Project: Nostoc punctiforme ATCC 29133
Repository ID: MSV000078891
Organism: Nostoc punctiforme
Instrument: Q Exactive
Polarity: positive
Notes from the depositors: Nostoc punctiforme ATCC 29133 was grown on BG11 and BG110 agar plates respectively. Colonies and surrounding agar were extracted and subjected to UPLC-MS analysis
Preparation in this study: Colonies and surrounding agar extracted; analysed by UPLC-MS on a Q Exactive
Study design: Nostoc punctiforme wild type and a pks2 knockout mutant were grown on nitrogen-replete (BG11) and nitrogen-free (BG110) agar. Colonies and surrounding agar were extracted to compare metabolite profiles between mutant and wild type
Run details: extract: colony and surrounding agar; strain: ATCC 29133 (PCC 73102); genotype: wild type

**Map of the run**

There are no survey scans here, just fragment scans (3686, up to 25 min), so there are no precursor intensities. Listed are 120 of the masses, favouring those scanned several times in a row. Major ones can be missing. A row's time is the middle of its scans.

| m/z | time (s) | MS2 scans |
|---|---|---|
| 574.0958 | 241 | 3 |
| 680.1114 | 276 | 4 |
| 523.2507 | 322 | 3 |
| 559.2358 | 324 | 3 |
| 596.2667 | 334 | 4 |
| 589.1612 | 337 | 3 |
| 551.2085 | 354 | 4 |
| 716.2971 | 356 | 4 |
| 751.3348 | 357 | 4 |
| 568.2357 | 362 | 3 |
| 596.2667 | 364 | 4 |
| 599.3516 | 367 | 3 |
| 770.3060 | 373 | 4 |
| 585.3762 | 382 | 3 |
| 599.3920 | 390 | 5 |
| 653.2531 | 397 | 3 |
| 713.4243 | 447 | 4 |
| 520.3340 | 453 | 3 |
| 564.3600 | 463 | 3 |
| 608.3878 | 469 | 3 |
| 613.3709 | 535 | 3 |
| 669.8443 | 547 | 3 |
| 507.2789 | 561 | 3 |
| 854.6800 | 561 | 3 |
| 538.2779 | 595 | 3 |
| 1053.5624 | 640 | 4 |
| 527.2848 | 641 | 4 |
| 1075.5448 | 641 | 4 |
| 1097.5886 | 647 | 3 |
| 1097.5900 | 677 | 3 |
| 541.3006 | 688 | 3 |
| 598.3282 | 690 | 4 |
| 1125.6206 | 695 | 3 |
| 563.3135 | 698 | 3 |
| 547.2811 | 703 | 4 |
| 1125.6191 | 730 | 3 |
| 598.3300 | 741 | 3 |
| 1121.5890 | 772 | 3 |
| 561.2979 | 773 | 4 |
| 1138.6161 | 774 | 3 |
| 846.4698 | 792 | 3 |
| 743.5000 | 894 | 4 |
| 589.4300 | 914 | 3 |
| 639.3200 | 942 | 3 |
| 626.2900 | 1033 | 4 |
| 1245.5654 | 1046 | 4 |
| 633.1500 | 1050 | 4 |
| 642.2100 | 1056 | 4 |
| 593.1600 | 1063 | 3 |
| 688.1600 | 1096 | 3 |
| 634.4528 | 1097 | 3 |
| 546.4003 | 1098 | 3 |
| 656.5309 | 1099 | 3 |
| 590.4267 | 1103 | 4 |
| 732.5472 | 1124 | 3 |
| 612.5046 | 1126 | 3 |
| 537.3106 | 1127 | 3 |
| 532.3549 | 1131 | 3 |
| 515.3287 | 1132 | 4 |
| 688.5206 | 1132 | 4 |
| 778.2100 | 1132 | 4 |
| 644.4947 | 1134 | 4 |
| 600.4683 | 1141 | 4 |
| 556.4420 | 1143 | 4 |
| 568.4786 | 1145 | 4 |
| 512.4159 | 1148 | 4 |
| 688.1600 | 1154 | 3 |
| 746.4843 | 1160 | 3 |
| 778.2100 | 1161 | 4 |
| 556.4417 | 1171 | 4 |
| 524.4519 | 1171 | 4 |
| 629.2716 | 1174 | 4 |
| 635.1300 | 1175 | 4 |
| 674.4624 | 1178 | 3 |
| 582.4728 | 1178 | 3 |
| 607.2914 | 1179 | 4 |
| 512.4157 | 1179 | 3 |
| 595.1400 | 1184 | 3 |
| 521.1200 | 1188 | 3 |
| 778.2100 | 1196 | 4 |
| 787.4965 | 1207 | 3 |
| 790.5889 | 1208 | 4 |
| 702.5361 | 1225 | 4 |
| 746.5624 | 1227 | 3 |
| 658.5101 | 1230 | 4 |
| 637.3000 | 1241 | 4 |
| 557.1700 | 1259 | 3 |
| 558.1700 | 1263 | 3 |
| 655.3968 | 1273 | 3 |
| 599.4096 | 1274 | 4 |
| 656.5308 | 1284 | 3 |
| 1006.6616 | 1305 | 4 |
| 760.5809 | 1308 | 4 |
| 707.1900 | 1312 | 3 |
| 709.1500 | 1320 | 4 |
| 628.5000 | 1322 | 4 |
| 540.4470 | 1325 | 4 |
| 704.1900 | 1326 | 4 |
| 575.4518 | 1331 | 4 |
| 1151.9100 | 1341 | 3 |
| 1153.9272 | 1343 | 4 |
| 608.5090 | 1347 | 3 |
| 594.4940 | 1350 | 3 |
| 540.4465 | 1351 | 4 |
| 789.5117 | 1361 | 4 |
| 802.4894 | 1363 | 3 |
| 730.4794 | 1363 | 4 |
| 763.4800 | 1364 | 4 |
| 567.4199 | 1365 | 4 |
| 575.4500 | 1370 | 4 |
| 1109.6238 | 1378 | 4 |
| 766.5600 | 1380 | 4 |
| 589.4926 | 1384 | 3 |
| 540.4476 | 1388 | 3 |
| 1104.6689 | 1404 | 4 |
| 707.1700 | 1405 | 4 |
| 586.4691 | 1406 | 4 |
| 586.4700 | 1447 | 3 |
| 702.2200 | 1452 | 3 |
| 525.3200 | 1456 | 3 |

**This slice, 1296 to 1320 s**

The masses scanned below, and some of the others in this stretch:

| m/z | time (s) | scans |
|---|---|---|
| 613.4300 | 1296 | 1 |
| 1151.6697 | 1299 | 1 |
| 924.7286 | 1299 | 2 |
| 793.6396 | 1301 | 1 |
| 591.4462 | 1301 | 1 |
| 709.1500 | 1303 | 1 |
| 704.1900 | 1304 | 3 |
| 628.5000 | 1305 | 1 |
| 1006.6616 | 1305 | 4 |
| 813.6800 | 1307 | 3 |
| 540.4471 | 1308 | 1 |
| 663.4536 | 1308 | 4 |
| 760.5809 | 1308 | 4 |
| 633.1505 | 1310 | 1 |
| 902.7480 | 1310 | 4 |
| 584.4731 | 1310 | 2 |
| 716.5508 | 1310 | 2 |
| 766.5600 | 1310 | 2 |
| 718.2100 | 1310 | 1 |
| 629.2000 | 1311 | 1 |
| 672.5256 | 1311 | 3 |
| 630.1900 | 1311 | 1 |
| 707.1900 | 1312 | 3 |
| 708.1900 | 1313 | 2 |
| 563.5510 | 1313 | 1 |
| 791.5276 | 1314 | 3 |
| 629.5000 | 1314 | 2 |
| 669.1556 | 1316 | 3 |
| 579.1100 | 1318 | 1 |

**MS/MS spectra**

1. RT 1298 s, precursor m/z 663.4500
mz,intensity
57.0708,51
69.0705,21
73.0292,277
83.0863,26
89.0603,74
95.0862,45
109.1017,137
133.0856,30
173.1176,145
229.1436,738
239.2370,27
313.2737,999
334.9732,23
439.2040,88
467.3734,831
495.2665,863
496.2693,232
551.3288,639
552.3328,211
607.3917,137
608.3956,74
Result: Ion C42H64O4P+, likely [M+H]+ of C42H63O4P; structure open.

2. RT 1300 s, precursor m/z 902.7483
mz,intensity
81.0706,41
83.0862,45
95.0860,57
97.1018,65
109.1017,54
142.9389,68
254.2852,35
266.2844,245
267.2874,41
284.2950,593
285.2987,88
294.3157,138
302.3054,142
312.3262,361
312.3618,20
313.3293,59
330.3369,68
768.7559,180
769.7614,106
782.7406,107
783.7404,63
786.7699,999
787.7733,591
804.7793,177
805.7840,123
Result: Fragments with one fitting formula: 109.1017 C8H13+, 97.1018 C7H13+, 95.0860 C7H11+.

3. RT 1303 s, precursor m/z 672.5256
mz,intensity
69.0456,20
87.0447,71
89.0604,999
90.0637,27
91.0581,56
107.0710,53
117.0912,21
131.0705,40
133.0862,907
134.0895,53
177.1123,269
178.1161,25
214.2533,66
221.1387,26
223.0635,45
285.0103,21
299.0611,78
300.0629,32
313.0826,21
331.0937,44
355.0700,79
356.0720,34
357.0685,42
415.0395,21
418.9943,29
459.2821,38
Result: Ion C34H74NO11+, likely [M+NH4]+ of C34H70O11; structure open.
Fragment ions: 87.0447 C4H7O2+ | 89.0604 C4H9O2+ | 107.0710 C4H11O3+ | 131.0705 C6H11O3+ | 133.0862 C6H13O3+ | 177.1123 C8H17O4+ | 214.2533 C14H32N+
Candidates for C34H70O11 [M+NH4]+, with the chance of each: CCCCCCCCCCCCCCOCCOCCOCCOCCOCCOCCOCCOCCOCCOCCO, p=28% | CCCCCCCCCCCCC(C)OCCOCCOCCOCCOCCOCCOCCOCCOCCOCCO (in silico), p=5% | other, p=67%

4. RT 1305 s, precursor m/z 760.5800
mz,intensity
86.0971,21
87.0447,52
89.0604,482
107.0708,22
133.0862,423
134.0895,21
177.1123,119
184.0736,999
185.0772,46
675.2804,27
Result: Fragments with one fitting formula: 89.0604 C4H9O2+, 87.0447 C4H7O2+. Commonly read as 89.0604 (polyethylene glycol unit), though other structures fit.

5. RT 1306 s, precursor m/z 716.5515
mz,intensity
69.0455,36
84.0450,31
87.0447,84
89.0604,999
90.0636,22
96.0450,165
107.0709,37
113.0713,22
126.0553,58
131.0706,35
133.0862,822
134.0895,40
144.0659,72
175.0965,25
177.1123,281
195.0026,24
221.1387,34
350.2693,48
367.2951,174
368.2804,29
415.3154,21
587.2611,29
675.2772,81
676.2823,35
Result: Ion C36H78NO12+, likely [M+NH4]+ of C36H74O12; structure open.
Fragment ions: 87.0447 C4H7O2+ | 89.0604 C4H9O2+ | 133.0862 C6H13O3+ | 177.1123 C8H17O4+ | 350.2693 C21H36NO3+
Candidates for C36H74O12 [M+NH4]+, with the chance of each: CCCCCCCCCCCCCCOCCOCCOCCOCCOCCOCCOCCOCCOCCOCCOCCO, p=46% | other, p=54%

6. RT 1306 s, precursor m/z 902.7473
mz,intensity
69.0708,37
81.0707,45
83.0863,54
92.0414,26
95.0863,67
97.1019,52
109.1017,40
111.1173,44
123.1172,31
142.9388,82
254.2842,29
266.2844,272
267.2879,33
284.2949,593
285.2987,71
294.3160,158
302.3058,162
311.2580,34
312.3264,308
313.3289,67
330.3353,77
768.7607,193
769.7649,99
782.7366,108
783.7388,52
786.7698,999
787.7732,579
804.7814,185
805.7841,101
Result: Fragments with one fitting formula: 97.1019 C7H13+, 95.0863 C7H11+, 83.0863 C6H11+.

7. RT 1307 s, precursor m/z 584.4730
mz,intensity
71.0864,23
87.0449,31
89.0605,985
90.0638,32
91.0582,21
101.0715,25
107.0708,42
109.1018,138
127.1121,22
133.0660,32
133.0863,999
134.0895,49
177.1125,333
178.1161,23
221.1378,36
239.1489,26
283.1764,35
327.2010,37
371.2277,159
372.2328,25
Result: Ion C30H66NO9+, likely [M+NH4]+ of C30H62O9; structure open.
Fragment ions: 89.0605 C4H9O2+ | 107.0708 C4H11O3+ | 109.1018 C8H13+ | 133.0863 C6H13O3+ | 177.1125 C8H17O4+ | 371.2277 C16H35O9+
Candidates for C30H62O9 [M+NH4]+, with the chance of each: CCCCCCCCCCCCCCOCCOCCOCCOCCOCCOCCOCCOCCO, p=57% | other, p=43%

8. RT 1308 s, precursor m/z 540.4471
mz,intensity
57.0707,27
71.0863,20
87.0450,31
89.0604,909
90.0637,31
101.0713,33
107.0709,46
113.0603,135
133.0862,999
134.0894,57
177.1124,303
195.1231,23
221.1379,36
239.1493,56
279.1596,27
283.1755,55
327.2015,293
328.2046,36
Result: [M+NH4]+ of C28H58O8; a weak lead is CCCCCCCCCCCCCCOCCOCCOCCOCCOCCOCCOCCO or something close to it.
Fragment ions: 107.0709 C4H11O3+ | 113.0603 C6H9O2+ | 239.1493 C10H23O6+ | 283.1755 C12H27O7+ | 327.2015 C14H31O8+

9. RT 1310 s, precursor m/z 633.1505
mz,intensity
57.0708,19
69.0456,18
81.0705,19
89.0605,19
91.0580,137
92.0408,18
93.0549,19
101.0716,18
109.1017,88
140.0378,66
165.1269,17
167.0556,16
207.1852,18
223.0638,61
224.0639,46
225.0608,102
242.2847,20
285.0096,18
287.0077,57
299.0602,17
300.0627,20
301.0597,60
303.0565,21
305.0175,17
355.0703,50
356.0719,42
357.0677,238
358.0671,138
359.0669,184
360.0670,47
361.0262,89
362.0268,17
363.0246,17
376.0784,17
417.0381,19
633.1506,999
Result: Fragments with one fitting formula: 109.1017 C8H13+, 101.0716 C4H9N2O+, 93.0549 C3H9O3+, 89.0605 C4H9O2+, 81.0705 C6H9+, 69.0456 C3H5N2+, 57.0708 C4H9+.

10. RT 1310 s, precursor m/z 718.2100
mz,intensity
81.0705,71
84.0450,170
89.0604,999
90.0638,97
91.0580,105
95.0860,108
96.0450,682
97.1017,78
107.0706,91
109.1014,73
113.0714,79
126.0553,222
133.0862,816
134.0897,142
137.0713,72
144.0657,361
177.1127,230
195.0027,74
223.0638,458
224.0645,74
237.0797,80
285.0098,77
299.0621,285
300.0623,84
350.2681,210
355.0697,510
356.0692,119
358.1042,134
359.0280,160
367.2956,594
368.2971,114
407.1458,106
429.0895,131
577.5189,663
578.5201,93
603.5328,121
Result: Fragments with one fitting formula: 144.0657 C6H10NO3+, 113.0714 C5H9N2O+, 109.1014 C8H13+, 107.0706 C4H11O3+, 97.1017 C7H13+, 96.0450 C5H6NO+, 95.0860 C7H11+, 89.0604 C4H9O2+, 84.0450 C4H6NO+, 81.0705 C6H9+. Commonly read as 89.0604 (polyethylene glycol unit), 84.0450 (glutamate or glutamine fragment), though other structures fit.

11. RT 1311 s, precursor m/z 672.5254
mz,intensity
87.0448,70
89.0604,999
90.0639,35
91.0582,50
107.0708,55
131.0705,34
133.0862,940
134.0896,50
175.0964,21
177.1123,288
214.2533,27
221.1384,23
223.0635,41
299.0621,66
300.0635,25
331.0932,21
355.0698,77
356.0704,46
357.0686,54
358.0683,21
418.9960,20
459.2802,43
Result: Ion C34H74NO11+, likely [M+NH4]+ of C34H70O11; structure open.
Fragment ions: 87.0448 C4H7O2+ | 89.0604 C4H9O2+ | 107.0708 C4H11O3+ | 133.0862 C6H13O3+ | 177.1123 C8H17O4+ | 459.2802 C20H43O11+
Candidates for C34H70O11 [M+NH4]+, with the chance of each: CCCCCCCCCCCCCCOCCOCCOCCOCCOCCOCCOCCOCCOCCOCCO, p=28% | CCCCCCCCCCCCC(C)OCCOCCOCCOCCOCCOCCOCCOCCOCCOCCO (in silico), p=5% | other, p=67%

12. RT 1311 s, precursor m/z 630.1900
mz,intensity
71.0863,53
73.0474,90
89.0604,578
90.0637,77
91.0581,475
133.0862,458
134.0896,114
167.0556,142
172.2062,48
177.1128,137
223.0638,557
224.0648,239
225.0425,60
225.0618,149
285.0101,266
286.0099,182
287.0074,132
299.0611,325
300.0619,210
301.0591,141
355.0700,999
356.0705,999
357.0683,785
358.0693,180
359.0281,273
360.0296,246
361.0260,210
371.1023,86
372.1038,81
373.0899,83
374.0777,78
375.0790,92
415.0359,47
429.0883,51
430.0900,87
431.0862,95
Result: Fragments with one fitting formula: 89.0604 C4H9O2+, 71.0863 C5H11+. Commonly read as 89.0604 (polyethylene glycol unit), though other structures fit.

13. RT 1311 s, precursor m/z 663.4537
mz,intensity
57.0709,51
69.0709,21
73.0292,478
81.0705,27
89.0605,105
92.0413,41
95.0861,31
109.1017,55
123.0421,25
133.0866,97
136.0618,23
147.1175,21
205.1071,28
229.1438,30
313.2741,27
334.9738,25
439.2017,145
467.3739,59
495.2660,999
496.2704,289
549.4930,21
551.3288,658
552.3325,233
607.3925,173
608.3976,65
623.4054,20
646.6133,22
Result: Ion C42H64O4P+, likely [M+H]+ of C42H63O4P; structure open.
Fragment ions: 57.0709 C4H9+ | 109.1017 C8H13+ | 495.2660 C30H40O4P+ (loss of C12H24) | 551.3288 C34H48O4P+ (loss of C8H16) | 607.3925 C38H56O4P+ (loss of C4H8)
Candidates for C42H63O4P [M+H]+, with the chance of each: Tris(2,4-di-tert-butylphenyl)phosphate, CC(C)(C)c1ccc(OP(=O)(Oc2ccc(C(C)(C)C)cc2C(C)(C)C)Oc2ccc(C(C)(C)C)cc2C(C)(C)C)c(C(C)(C)C)c1, p=19% | tris(2,5-ditert-butylphenyl) phosphate, CC(C)(C)c1ccc(C(C)(C)C)c(OP(=O)(Oc2cc(C(C)(C)C)ccc2C(C)(C)C)Oc2cc(C(C)(C)C)ccc2C(C)(C)C)c1, p=4% | tris(3,5-ditert-butylphenyl) phosphate, CC(C)(C)c1cc(OP(=O)(Oc2cc(C(C)(C)C)cc(C(C)(C)C)c2)Oc2cc(C(C)(C)C)cc(C(C)(C)C)c2)cc(C(C)(C)C)c1, p=4% | tris(2,3-ditert-butylphenyl) phosphate, CC(C)(C)c1cccc(OP(=O)(Oc2cccc(C(C)(C)C)c2C(C)(C)C)Oc2cccc(C(C)(C)C)c2C(C)(C)C)c1C(C)(C)C, p=4% | tris(3,4-ditert-butylphenyl) phosphate, CC(C)(C)c1ccc(OP(=O)(Oc2ccc(C(C)(C)C)c(C(C)(C)C)c2)Oc2ccc(C(C)(C)C)c(C(C)(C)C)c2)cc1C(C)(C)C, p=3% | other, p=66%

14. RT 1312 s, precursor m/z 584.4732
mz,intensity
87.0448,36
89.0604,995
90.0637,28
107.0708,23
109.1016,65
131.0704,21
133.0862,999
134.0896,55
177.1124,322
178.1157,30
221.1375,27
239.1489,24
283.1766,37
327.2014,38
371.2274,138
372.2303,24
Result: Ion C30H66NO9+, likely [M+NH4]+ of C30H62O9; structure open.
Fragment ions: 89.0604 C4H9O2+ | 109.1016 C8H13+ | 133.0862 C6H13O3+ | 177.1124 C8H17O4+ | 371.2274 C16H35O9+
Candidates for C30H62O9 [M+NH4]+, with the chance of each: CCCCCCCCCCCCCCOCCOCCOCCOCCOCCOCCOCCOCCO, p=58% | other, p=42%

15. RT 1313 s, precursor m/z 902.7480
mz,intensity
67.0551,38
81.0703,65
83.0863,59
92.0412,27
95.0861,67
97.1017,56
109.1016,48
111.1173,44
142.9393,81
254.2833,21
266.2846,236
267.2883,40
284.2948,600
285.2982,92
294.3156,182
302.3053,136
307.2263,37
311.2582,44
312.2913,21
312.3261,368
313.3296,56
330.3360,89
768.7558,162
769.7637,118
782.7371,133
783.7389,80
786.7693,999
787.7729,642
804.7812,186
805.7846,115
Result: Fragments with one fitting formula: 97.1017 C7H13+, 95.0861 C7H11+, 83.0863 C6H11+, 81.0703 C6H9+.

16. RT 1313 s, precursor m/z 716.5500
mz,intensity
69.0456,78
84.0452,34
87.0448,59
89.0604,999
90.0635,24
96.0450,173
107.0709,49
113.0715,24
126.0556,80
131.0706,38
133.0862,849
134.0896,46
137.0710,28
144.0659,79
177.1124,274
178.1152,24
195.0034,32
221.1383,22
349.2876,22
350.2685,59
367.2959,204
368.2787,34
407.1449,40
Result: Ion C36H78NO12+, likely [M+NH4]+ of C36H74O12; structure open. Class: Organooxygen compounds.
Fragment ions: 87.0448 C4H7O2+ | 89.0604 C4H9O2+ | 107.0709 C4H11O3+ | 133.0862 C6H13O3+ | 177.1124 C8H17O4+
Candidates for C36H74O12 [M+NH4]+, with the chance of each: CCCCCCCCCCCCCCOCCOCCOCCOCCOCCOCCOCCOCCOCCOCCOCCO, p=46% | other, p=54%

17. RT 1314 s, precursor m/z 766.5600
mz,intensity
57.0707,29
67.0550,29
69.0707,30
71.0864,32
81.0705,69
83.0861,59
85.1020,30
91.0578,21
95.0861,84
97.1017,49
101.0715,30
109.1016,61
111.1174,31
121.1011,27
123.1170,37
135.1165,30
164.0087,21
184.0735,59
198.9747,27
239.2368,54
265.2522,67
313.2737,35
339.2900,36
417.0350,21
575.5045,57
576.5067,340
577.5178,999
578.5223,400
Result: PG 34:1, C40H77O10P, [M+NH4]+; phosphatidylglycerol (or its isomer BMP) by its class-specific fragments.
Fragment ions: 81.0705 C6H9+ | 83.0861 C6H11+ | 95.0861 C7H11+ | 97.1017 C7H13+ | 109.1016 C8H13+ | 575.5045 C37H67O4+

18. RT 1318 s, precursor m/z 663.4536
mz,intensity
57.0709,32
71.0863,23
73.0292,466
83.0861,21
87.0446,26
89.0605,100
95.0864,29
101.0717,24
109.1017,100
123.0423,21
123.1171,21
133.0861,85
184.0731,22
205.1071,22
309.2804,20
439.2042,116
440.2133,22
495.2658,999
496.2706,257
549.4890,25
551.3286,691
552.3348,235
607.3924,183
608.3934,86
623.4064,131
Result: Ion C42H64O4P+, likely [M+H]+ of C42H63O4P; structure open.
Fragment ions: 109.1017 C8H13+ | 439.2042 C26H32O4P+ | 495.2658 C30H40O4P+ (loss of C12H24) | 551.3286 C34H48O4P+ (loss of C8H16) | 607.3924 C38H56O4P+ (loss of C4H8)
Candidates for C42H63O4P [M+H]+, with the chance of each: Tris(2,4-di-tert-butylphenyl)phosphate, CC(C)(C)c1ccc(OP(=O)(Oc2ccc(C(C)(C)C)cc2C(C)(C)C)Oc2ccc(C(C)(C)C)cc2C(C)(C)C)c(C(C)(C)C)c1, p=19% | tris(2,5-ditert-butylphenyl) phosphate, CC(C)(C)c1ccc(C(C)(C)C)c(OP(=O)(Oc2cc(C(C)(C)C)ccc2C(C)(C)C)Oc2cc(C(C)(C)C)ccc2C(C)(C)C)c1, p=4% | tris(3,5-ditert-butylphenyl) phosphate, CC(C)(C)c1cc(OP(=O)(Oc2cc(C(C)(C)C)cc(C(C)(C)C)c2)Oc2cc(C(C)(C)C)cc(C(C)(C)C)c2)cc(C(C)(C)C)c1, p=4% | tris(2,3-ditert-butylphenyl) phosphate, CC(C)(C)c1cccc(OP(=O)(Oc2cccc(C(C)(C)C)c2C(C)(C)C)Oc2cccc(C(C)(C)C)c2C(C)(C)C)c1C(C)(C)C, p=4% | tris(3,4-ditert-butylphenyl) phosphate, CC(C)(C)c1ccc(OP(=O)(Oc2ccc(C(C)(C)C)c(C(C)(C)C)c2)Oc2ccc(C(C)(C)C)c(C(C)(C)C)c2)cc1C(C)(C)C, p=3% | other, p=66%

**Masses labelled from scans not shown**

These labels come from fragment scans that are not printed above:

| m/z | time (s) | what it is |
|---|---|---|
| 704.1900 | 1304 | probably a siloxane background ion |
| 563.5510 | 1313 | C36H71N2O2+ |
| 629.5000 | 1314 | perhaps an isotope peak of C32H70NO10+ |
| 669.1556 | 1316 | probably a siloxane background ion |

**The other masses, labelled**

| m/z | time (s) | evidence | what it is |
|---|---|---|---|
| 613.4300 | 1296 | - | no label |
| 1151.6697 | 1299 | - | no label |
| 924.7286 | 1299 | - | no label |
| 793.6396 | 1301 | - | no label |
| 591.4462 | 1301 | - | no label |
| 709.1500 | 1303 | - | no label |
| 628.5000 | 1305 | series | probably a PEG-type polymer or detergent, in a series 44.026 Da apart in neutral mass |
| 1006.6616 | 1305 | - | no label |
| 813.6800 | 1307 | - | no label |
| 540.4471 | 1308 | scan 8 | tentatively CCCCCCCCCCCCCCOCCOCCOCCOCCOCCOCCOCCO or an isomer, C28H58O8 [M+NH4]+, usually a lab contaminant |
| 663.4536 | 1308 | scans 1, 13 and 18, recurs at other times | probably C42H63O4P [M+H]+ (perhaps background, or a peak's tail) |
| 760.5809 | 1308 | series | probably a PEG-type polymer or detergent, in a series 44.026 Da apart in neutral mass |
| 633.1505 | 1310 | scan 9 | no label |
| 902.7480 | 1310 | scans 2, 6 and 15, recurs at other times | no label (perhaps background, or a peak's tail) |
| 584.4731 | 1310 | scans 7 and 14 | probably C30H62O9 [M+NH4]+, in a PEG-type series, so probably a contaminant |
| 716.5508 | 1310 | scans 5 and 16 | probably C36H74O12 [M+NH4]+, in a PEG-type series, so probably a contaminant |
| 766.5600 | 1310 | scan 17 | PG 34:1 or its isomer BMP, C40H77O10P [M+NH4]+ |
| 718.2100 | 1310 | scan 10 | no label |
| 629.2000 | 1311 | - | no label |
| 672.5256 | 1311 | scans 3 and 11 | probably C34H70O11 [M+NH4]+, in a PEG-type series, so probably a contaminant |
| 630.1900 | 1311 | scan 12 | no label |
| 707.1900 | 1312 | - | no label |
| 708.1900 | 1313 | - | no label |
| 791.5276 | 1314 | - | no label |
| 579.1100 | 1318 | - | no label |